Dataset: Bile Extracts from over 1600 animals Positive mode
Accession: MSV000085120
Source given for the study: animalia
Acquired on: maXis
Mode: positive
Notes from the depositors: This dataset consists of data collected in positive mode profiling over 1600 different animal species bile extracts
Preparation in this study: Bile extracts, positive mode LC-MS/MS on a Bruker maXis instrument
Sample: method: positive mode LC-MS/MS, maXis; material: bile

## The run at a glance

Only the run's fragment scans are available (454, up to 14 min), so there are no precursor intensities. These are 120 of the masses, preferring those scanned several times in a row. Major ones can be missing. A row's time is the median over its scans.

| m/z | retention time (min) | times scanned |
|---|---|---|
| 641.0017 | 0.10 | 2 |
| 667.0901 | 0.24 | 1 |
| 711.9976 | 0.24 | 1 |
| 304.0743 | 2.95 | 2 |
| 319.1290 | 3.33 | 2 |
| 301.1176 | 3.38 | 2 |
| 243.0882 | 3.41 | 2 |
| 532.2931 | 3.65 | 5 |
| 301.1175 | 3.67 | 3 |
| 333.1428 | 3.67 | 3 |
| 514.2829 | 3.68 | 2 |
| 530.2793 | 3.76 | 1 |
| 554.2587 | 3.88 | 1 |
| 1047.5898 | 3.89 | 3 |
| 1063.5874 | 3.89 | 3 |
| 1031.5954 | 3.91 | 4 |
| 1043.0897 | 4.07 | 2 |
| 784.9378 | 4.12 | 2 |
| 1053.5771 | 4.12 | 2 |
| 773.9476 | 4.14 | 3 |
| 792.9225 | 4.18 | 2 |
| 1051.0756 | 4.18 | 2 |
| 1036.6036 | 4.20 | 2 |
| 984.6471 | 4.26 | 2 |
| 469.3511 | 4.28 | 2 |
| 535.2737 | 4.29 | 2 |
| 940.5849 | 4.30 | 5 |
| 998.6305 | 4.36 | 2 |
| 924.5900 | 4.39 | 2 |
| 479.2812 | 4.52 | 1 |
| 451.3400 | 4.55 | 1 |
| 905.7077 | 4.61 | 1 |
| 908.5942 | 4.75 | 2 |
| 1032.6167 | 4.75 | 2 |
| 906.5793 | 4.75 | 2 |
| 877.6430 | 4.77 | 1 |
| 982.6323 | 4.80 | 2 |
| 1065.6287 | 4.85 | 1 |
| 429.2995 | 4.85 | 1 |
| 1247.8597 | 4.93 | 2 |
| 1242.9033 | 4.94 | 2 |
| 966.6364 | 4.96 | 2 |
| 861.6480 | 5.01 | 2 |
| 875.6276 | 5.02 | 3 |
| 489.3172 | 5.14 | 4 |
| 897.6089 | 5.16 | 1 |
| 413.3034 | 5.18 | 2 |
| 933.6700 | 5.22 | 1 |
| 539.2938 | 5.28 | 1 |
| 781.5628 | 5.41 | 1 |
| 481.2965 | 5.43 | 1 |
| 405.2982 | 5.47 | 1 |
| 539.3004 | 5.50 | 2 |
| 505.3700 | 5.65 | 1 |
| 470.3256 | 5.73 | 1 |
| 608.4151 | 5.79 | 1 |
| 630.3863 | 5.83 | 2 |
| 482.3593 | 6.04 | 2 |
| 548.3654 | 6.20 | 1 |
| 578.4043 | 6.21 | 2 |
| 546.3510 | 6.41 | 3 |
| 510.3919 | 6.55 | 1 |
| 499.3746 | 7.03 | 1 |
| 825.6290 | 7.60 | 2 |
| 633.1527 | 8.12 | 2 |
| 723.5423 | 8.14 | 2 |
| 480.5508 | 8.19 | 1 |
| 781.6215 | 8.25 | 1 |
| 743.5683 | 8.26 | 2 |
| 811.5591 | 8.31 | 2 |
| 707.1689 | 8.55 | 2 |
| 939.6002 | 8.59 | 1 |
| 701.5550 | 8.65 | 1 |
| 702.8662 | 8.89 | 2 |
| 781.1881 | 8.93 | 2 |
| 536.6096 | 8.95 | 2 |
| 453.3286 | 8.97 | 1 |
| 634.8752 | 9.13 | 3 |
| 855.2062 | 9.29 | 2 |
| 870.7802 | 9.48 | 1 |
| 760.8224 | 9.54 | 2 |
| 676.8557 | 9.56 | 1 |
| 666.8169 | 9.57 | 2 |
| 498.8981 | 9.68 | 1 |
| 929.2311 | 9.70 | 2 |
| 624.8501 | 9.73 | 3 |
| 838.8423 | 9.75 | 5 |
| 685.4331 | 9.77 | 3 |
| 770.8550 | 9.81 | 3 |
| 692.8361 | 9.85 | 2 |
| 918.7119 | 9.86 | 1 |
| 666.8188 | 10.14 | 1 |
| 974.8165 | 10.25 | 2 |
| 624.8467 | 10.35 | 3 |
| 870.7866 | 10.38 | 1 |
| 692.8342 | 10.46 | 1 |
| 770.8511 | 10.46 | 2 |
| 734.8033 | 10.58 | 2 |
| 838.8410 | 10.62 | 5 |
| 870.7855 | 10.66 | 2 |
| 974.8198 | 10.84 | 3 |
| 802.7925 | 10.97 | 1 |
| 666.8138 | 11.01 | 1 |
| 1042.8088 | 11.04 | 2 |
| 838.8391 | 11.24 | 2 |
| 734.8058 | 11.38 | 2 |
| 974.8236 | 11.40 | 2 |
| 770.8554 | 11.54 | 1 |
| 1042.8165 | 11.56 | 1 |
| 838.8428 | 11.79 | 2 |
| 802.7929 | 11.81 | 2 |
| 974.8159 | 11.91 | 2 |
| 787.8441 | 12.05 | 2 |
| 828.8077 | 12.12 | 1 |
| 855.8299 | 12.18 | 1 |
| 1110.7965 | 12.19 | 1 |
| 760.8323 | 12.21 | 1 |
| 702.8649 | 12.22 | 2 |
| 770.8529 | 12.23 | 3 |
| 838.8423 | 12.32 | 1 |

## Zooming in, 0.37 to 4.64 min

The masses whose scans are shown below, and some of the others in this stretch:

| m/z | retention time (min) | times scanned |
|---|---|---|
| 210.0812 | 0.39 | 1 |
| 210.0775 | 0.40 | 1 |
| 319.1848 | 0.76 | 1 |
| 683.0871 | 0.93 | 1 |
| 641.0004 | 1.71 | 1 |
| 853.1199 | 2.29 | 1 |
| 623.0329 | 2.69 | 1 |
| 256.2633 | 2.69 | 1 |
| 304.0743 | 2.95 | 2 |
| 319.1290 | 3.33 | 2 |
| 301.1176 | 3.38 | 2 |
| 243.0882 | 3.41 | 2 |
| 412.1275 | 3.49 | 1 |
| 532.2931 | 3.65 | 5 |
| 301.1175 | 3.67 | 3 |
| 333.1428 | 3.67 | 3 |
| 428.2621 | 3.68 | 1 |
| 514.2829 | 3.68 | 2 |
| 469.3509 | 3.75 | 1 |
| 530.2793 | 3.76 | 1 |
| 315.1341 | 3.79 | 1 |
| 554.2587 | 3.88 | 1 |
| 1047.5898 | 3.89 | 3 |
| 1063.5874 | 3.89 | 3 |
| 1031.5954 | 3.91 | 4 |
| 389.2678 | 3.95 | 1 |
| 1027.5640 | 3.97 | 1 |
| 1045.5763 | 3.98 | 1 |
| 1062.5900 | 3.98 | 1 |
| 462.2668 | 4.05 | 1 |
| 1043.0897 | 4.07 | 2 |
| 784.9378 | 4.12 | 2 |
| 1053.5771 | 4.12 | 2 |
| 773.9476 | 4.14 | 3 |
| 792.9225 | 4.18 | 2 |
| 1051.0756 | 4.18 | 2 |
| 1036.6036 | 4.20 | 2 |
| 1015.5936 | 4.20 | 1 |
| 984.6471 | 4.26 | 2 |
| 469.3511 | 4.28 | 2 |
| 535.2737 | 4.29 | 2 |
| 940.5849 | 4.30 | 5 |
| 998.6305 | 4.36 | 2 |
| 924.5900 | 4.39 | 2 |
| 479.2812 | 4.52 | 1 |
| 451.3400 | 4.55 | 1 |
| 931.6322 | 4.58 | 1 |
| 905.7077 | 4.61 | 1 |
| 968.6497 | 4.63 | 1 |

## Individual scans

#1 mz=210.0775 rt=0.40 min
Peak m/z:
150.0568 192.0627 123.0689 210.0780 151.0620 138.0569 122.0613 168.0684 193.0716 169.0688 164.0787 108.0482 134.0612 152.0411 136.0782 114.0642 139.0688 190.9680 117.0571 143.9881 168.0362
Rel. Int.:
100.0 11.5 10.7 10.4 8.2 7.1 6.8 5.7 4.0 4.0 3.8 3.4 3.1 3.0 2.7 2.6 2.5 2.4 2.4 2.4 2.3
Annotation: Likely formula C10H11NO4 ([M+H]+, ion C10H12NO4+). A better scan would help confirm this.
Fragment ions:
- 122.0613 C7H8NO+ loss of C3H4O3
- 150.0568 C8H8NO2+ loss of C2H4O2
- 210.0780 C10H12NO4+ (precursor)

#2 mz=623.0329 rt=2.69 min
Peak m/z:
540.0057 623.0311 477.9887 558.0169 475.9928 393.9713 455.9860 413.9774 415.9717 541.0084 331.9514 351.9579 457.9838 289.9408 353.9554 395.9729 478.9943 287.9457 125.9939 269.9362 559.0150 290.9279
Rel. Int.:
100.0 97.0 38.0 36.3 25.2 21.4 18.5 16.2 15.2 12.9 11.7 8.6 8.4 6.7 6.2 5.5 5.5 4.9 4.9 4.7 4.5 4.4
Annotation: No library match. Candidate ion formulas, none certain: C21H19O22+ 0.16.

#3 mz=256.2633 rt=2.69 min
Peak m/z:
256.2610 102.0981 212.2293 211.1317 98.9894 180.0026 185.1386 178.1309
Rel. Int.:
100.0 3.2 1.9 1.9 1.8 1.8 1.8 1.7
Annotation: Tentative composition C16H34NO+.

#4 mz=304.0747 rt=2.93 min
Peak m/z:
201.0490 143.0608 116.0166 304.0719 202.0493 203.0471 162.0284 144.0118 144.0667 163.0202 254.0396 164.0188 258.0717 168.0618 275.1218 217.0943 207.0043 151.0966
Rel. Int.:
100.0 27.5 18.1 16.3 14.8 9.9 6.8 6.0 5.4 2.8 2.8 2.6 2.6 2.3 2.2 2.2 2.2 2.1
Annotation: Likely formula C14H13N3O3S ([M+H]+, ion C14H14N3O3S+). Likely class: Carboxylic acids and derivatives.
Possible structures for C14H13N3O3S [M+H]+ (probability):
- O=C(O)CNC(=O)C1CSC(c2c[nH]c3ccccc23)=N1 (in silico), p=0.19
- other, p=0.81
Fragment ions:
- 116.0166 C4H6NOS+
- 143.0608 C9H7N2+
- 144.0118 C5H6NO2S+
- 162.0284 C7H4N3O2+
- 201.0490 C11H9N2S+
- 202.0493 C11H8NO3+
- 304.0719 C14H14N3O3S+ (precursor)

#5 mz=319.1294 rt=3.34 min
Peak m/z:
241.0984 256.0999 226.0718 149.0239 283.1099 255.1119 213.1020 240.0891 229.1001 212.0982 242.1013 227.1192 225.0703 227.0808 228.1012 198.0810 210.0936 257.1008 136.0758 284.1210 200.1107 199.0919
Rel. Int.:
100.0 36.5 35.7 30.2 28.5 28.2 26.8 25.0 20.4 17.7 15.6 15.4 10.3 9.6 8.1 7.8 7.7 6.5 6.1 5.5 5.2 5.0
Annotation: Likely formula C16H18N2O5 ([M+H]+, ion C16H19N2O5+).
Possible structures for C16H18N2O5 [M+H]+ (probability):
- C=CC1=C(C)C(O)(C=C2NC(=O)C(CCC(=O)O)=C2C)NC1=O, p=0.09
- C=CC1=C(C)C(=O)NC1(O)C=C1NC(=O)C(CCC(=O)O)=C1C, p=0.08
- C=CC1=C(C)C(=O)NC1=CC1(O)NC(=O)C(CCC(=O)O)=C1C, p=0.05
- other, p=0.78
Fragment ions:
- 136.0758 C8H10NO+
- 149.0239 C8H5O3+
- 210.0936 C14H12NO+
- 213.1020 C13H13N2O+
- 226.0718 C10H12NO5+ loss of C6H7N
- 227.0808 C13H11N2O2+ loss of C3H8O3
- 227.1192 C14H15N2O+ loss of C2H4O4
- 228.1012 C14H14NO2+ loss of C2H5NO3
- 241.0984 C14H13N2O2+ loss of C2H6O3
- 255.1119 C15H15N2O2+ loss of CH2O2 + H2O
- 283.1099 C16H15N2O3+ loss of 2 H2O

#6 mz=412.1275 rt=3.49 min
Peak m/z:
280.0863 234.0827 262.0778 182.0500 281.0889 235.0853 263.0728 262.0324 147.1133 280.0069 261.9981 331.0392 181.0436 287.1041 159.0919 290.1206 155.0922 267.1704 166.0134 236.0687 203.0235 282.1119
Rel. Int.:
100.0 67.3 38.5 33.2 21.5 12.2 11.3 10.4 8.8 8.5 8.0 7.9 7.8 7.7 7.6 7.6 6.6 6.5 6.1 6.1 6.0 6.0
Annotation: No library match. No formula scored well. Losses from the precursor: C5H8O4 to 280.0863.

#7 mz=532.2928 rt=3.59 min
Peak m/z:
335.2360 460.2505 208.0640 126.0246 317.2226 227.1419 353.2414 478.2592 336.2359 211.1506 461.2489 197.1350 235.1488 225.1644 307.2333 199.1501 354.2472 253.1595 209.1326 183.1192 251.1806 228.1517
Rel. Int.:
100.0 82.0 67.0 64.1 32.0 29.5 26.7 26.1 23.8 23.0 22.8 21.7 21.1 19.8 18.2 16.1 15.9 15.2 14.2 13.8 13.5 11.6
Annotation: Likely formula C26H45NO8S ([M+H]+, ion C26H46NO8S+). Likely class: Steroids and steroid derivatives.
Fragment ions:
- 183.1192 C11H19S+
- 197.1350 C12H21S+
- 208.0640 C7H14NO4S+
- 209.1326 C16H17+
- 225.1644 C17H21+
- 227.1419 C16H19O+
- 235.1488 C18H19+
- 253.1595 C18H21O+
- 335.2360 C24H31O+
- 460.2505 C26H38NO4S+

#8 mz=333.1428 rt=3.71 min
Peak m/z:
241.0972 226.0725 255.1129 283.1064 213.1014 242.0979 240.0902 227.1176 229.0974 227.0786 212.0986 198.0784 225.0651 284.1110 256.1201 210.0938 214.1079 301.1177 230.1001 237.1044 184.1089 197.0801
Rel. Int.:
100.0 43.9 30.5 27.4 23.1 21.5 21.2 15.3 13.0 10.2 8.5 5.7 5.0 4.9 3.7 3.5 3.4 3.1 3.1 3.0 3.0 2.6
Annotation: Likely formula C17H20N2O5 ([M+H]+, ion C17H21N2O5+).
Fragment ions:
- 213.1014 C13H13N2O+
- 226.0725 C10H12NO5+
- 227.1176 C14H15N2O+
- 229.0974 C13H13N2O2+
- 241.0972 C14H13N2O2+ loss of C3H8O3
- 255.1129 C15H15N2O2+ loss of C2H6O3
- 283.1064 C16H15N2O3+

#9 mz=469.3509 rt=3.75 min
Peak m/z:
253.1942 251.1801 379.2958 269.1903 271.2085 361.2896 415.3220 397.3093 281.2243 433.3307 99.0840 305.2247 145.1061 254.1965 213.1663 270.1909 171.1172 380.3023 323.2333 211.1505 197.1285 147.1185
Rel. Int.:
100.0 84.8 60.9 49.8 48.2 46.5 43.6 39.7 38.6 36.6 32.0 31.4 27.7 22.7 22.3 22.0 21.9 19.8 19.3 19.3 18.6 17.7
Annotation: The ion is C27H49O6+. Much of the strong signal is not assigned to this ion.

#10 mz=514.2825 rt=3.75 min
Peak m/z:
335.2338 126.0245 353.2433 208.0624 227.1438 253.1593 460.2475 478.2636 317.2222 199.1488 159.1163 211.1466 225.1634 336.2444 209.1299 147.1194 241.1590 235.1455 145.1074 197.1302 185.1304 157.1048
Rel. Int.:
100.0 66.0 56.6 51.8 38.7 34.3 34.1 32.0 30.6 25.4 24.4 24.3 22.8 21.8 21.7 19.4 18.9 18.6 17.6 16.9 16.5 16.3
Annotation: Elutes with scan 7, and the two masses fit one molecule, C26H45NO8S, as [M+H]+ there and [M+H-H2O]+ here. So this ion is probably C26H44NO7S+.
Possible structures for C26H43NO7S [M+H]+ (probability):
- 7-oxo-taurodeoxycholate, CC(CCC(=O)NCCS(=O)(=O)O)C1CCC2C3C(=O)CC4CC(O)CCC4(C)C3CC(O)C12C, p=0.49
- CC(CCC(=O)NCCS(=O)(=O)O)C1CCC23C4C(CC(O)C12C)C1(C)CCC(O)CC1CC43O, p=0.03
- other, p=0.48
Fragment ions:
- 147.1194 C8H19S+
- 157.1048 C9H17S+
- 159.1163 C12H15+
- 199.1488 C15H19+
- 211.1466 C16H19+
- 225.1634 C17H21+
- 227.1438 C16H19O+
- 241.1590 C17H21O+
- 253.1593 C18H21O+
- 335.2338 C24H31O+
- 478.2636 C26H40NO5S+ loss of 2 H2O

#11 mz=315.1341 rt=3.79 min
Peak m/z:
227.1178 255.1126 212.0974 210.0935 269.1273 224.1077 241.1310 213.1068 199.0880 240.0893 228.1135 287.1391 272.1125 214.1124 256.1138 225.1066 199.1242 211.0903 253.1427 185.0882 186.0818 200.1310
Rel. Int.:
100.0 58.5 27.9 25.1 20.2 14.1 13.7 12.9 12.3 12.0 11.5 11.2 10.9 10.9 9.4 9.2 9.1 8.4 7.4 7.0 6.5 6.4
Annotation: Likely formula C17H18N2O4 ([M+H]+, ion C17H19N2O4+).
Fragment ions:
- 199.0880 C12H11N2O+
- 199.1242 C13H15N2+
- 210.0935 C14H12NO+
- 224.1077 C15H14NO+ loss of C2H5NO3
- 227.1178 C14H15N2O+ loss of C3H4O3
- 255.1126 C15H15N2O2+ loss of C2H4O2
- 269.1273 C16H17N2O2+ loss of CH2O2
- 287.1391 C16H19N2O3+ loss of CO

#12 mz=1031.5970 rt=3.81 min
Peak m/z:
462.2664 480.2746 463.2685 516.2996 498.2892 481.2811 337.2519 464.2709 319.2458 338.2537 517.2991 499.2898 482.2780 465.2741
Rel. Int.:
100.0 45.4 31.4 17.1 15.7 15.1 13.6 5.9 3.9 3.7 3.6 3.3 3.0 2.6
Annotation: The ion is C52H91N2O14S2+.

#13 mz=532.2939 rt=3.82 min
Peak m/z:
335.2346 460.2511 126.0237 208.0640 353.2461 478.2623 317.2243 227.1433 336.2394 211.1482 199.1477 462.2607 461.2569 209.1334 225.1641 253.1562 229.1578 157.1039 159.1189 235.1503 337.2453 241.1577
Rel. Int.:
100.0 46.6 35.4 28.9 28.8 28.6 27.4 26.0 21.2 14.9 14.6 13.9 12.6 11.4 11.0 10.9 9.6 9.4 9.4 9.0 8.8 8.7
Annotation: Likely formula C26H45NO8S ([M+H]+, ion C26H46NO8S+). Likely class: Steroids and steroid derivatives.
Possible structures for C26H45NO8S [M+H]+ (probability):
- CC(CCC(=O)NCCS(=O)(=O)O)C1CCC2(O)C3C(O)CC4CC(O)CC(O)C4(C)C3CCC12C, p=0.04
- CC(CCC(=O)NCCS(=O)(=O)O)C1CCC2C3C(O)C(O)C4CC(O)CCC4(C)C3CC(O)C12C (in silico), p=0.03
- CC(CCC(=O)NCCS(=O)(=O)O)C1CCC2C3C(O)CC4CC(O)CC(O)C4(C)C3CC(O)C12C (in silico), p=0.03
- other, p=0.90
Fragment ions:
- 126.0237 C2H8NO3S+
- 157.1039 C9H17S+
- 159.1189 C9H19S+
- 199.1477 C15H19+
- 208.0640 C7H14NO4S+
- 209.1334 C16H17+
- 211.1482 C16H19+
- 225.1641 C17H21+
- 227.1433 C16H19O+
- 229.1578 C16H21O+
- 241.1577 C17H21O+
- 253.1562 C18H21O+
- 317.2243 C24H29+
- 335.2346 C24H31O+
- 353.2461 C24H33O2+
- 460.2511 C26H38NO4S+
- 478.2623 C26H40NO5S+ loss of 3 H2O

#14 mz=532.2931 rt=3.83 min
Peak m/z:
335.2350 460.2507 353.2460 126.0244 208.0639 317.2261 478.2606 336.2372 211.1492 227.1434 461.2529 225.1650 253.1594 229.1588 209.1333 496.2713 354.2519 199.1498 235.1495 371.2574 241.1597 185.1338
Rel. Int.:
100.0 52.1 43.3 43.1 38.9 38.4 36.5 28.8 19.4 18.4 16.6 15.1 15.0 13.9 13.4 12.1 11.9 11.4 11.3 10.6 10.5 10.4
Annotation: Likely formula C26H45NO8S ([M+H]+, ion C26H46NO8S+). Likely class: Steroids and steroid derivatives.
Possible structures for C26H45NO8S [M+H]+ (probability):
- CC(CCC(=O)NCCS(=O)(=O)O)C1CCC2C3C(O)CC4C(O)C(O)CCC4(C)C3CC(O)C12C, p=0.05
- CC(CCC(=O)NCCS(=O)(=O)O)C1CCC2C3C(O)C(O)C4CC(O)CCC4(C)C3CC(O)C12C (in silico), p=0.04
- CC(CCC(=O)NCCS(=O)(=O)O)C1CCC2(O)C3C(O)CC4CC(O)CC(O)C4(C)C3CCC12C, p=0.04
- other, p=0.87
Fragment ions:
- 185.1338 C14H17+
- 208.0639 C7H14NO4S+
- 209.1333 C16H17+
- 211.1492 C16H19+
- 227.1434 C16H19O+
- 229.1588 C16H21O+
- 253.1594 C18H21O+
- 317.2261 C24H29+
- 335.2350 C24H31O+
- 353.2460 C24H33O2+
- 371.2574 C24H35O3+
- 460.2507 C26H38NO4S+
- 478.2606 C26H40NO5S+ loss of 3 H2O
- 496.2713 C26H42NO6S+ loss of 2 H2O

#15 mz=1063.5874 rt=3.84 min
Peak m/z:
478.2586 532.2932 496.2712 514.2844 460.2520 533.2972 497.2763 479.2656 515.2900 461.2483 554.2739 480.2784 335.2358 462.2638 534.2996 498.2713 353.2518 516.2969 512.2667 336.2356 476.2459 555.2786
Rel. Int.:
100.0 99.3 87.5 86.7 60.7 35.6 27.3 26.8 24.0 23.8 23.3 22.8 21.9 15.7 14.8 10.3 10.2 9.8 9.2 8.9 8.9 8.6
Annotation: The ion is C52H91N2O16S2+.

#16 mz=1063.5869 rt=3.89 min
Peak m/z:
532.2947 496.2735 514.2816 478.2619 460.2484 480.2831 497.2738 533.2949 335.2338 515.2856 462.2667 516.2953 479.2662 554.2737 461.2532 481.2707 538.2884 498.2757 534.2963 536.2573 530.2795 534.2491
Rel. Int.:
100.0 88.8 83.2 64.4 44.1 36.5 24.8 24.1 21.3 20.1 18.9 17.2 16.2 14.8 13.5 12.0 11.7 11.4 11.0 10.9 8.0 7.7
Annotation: The ion is C52H91N2O16S2+. Likely class: Steroids and steroid derivatives.

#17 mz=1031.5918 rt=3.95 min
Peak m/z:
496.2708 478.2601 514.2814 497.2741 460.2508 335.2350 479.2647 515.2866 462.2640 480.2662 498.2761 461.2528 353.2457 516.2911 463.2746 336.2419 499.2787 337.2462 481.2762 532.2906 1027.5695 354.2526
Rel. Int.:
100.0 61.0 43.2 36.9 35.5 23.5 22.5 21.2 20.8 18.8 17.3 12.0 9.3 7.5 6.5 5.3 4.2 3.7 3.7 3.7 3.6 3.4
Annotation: Tentative composition C52H91N2O14S2+.

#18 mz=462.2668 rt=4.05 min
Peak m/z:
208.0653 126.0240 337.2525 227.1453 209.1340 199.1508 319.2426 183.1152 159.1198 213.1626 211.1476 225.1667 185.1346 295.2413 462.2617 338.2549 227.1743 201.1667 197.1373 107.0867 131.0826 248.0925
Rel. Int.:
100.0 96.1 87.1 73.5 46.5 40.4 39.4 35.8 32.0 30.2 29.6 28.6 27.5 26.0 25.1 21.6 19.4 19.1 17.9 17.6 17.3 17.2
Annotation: Tentative composition C26H40NO4S+.
Fragment ions:
- 107.0867 C8H11+
- 159.1198 C9H19S+
- 183.1152 C14H15+
- 197.1373 C12H21S+
- 199.1508 C12H23S+
- 201.1667 C12H25S+
- 208.0653 C7H14NO4S+
- 211.1476 C16H19+
- 213.1626 C16H21+
- 225.1667 C14H25S+
- 248.0925 C13H14NO4+
- 295.2413 C22H31+
- 337.2525 C24H33O+

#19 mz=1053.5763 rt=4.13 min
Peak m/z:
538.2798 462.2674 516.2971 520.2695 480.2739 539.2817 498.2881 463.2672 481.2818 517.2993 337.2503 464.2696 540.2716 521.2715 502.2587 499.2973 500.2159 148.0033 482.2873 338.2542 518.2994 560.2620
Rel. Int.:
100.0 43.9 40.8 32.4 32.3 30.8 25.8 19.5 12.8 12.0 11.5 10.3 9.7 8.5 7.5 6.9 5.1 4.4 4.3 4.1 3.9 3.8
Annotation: The ion is C52H90N2NaO14S2+. Likely class: Steroids and steroid derivatives.

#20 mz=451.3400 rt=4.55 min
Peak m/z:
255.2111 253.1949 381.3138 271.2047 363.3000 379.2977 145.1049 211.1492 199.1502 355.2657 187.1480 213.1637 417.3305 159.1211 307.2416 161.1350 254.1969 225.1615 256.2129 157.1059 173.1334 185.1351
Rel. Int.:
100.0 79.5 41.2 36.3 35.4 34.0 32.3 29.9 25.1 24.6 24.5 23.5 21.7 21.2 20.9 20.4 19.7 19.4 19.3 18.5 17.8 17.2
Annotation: The ion is C27H47O5+. Much of the strong signal is not assigned to this ion.

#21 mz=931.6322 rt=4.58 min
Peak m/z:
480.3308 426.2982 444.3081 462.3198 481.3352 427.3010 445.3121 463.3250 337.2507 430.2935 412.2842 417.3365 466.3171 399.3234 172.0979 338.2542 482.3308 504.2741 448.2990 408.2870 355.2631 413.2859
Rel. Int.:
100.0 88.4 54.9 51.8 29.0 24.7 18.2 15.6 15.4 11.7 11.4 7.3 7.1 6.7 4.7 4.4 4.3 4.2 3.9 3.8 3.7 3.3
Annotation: Tentative composition C52H87N2O12+. A better scan would help confirm this.
Fragment ions:
- 172.0979 C8H14NO3+
- 412.2842 C26H38NO3+
- 430.2935 C26H40NO4+
- 466.3171 C26H44NO6+

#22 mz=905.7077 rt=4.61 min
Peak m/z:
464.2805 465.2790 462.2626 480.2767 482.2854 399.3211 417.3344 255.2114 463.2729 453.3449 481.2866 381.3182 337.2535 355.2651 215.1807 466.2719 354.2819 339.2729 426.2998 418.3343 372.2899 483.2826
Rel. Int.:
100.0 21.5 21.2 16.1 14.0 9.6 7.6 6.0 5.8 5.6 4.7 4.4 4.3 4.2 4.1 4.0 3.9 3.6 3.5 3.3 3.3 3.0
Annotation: [2M+H]+ of C27H48O5; a weak lead is 5beta-cholestane-3alpha,7alpha,12alpha,24,26-pentol, CC(CO)C(O)CCC(C)C1CCC2C3C(O)CC4CC(O)CCC4(C)C3CC(O)C12C or something close to it. This ion alone may not settle the call.
Fragment ions:
- 215.1807 C16H23+
- 255.2114 C19H27+
- 337.2535 C24H33O+
- 355.2651 C24H35O2+
- 381.3182 C27H41O+
- 417.3344 C27H45O3+
- 453.3449 C23H49O8+
- 463.2729 C26H39O7+
- 465.2790 C33H37O2+

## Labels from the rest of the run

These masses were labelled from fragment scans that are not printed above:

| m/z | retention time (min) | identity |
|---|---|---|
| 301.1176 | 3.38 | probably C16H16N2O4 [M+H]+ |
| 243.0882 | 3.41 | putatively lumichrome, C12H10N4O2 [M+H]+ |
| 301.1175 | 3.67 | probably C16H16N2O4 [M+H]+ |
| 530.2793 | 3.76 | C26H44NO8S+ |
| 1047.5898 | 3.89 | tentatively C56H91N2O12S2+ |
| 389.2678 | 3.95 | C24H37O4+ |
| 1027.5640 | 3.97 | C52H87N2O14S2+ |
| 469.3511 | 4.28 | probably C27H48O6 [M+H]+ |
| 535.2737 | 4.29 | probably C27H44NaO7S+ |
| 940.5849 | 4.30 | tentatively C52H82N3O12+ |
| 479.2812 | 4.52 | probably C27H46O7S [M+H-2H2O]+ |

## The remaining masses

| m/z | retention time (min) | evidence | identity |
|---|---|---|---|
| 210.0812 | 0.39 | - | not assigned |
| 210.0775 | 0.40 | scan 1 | probably C10H11NO4 [M+H]+ |
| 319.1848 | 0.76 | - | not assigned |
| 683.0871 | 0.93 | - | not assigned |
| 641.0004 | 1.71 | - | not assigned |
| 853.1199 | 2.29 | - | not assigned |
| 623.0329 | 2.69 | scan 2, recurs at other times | not assigned (perhaps background, or a peak's tail) |
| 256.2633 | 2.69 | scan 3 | tentatively C16H34NO+ |
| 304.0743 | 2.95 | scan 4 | probably C14H13N3O3S [M+H]+ |
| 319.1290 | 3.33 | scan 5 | probably C16H18N2O5 [M+H]+ |
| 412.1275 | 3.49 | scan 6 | not assigned |
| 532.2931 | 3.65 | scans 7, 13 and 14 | probably C26H45NO8S [M+H]+ |
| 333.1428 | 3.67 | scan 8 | probably C17H20N2O5 [M+H]+ |
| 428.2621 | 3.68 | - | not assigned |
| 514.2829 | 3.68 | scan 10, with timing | probably [M+H-H2O]+ of the molecule that gives 532.2931 (C26H45NO8S) |
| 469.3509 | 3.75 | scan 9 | probably C27H49O6+ (the spectrum may be mixed) |
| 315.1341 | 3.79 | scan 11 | probably C17H18N2O4 [M+H]+ |
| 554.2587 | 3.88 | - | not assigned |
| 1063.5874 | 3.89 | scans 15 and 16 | C52H91N2O16S2+ |
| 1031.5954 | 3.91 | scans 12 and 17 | C52H91N2O14S2+ |
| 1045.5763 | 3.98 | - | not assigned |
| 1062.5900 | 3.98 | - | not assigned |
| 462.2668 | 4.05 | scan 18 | tentatively C26H40NO4S+ |
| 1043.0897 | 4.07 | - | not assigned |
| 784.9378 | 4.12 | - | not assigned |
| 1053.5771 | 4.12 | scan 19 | C52H90N2NaO14S2+ |
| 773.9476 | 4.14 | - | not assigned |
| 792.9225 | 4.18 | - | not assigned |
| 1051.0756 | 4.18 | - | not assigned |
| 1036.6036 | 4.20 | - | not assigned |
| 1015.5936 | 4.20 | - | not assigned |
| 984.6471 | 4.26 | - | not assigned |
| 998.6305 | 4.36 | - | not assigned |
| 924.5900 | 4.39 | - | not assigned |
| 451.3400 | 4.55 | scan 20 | probably C27H47O5+ (the spectrum may be mixed) |
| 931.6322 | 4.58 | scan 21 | tentatively C52H87N2O12+ |
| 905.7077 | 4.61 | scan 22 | tentatively 5beta-cholestane-3alpha,7alpha,12alpha,24,26-pentol or an isomer, C27H48O5 [2M+H]+ |
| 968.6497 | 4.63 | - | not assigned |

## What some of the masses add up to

- At 3.65 min, 2 masses probably come from one molecule, C26H45NO8S: 532.2931 [M+H]+ and 514.2829 [M+H-H2O]+.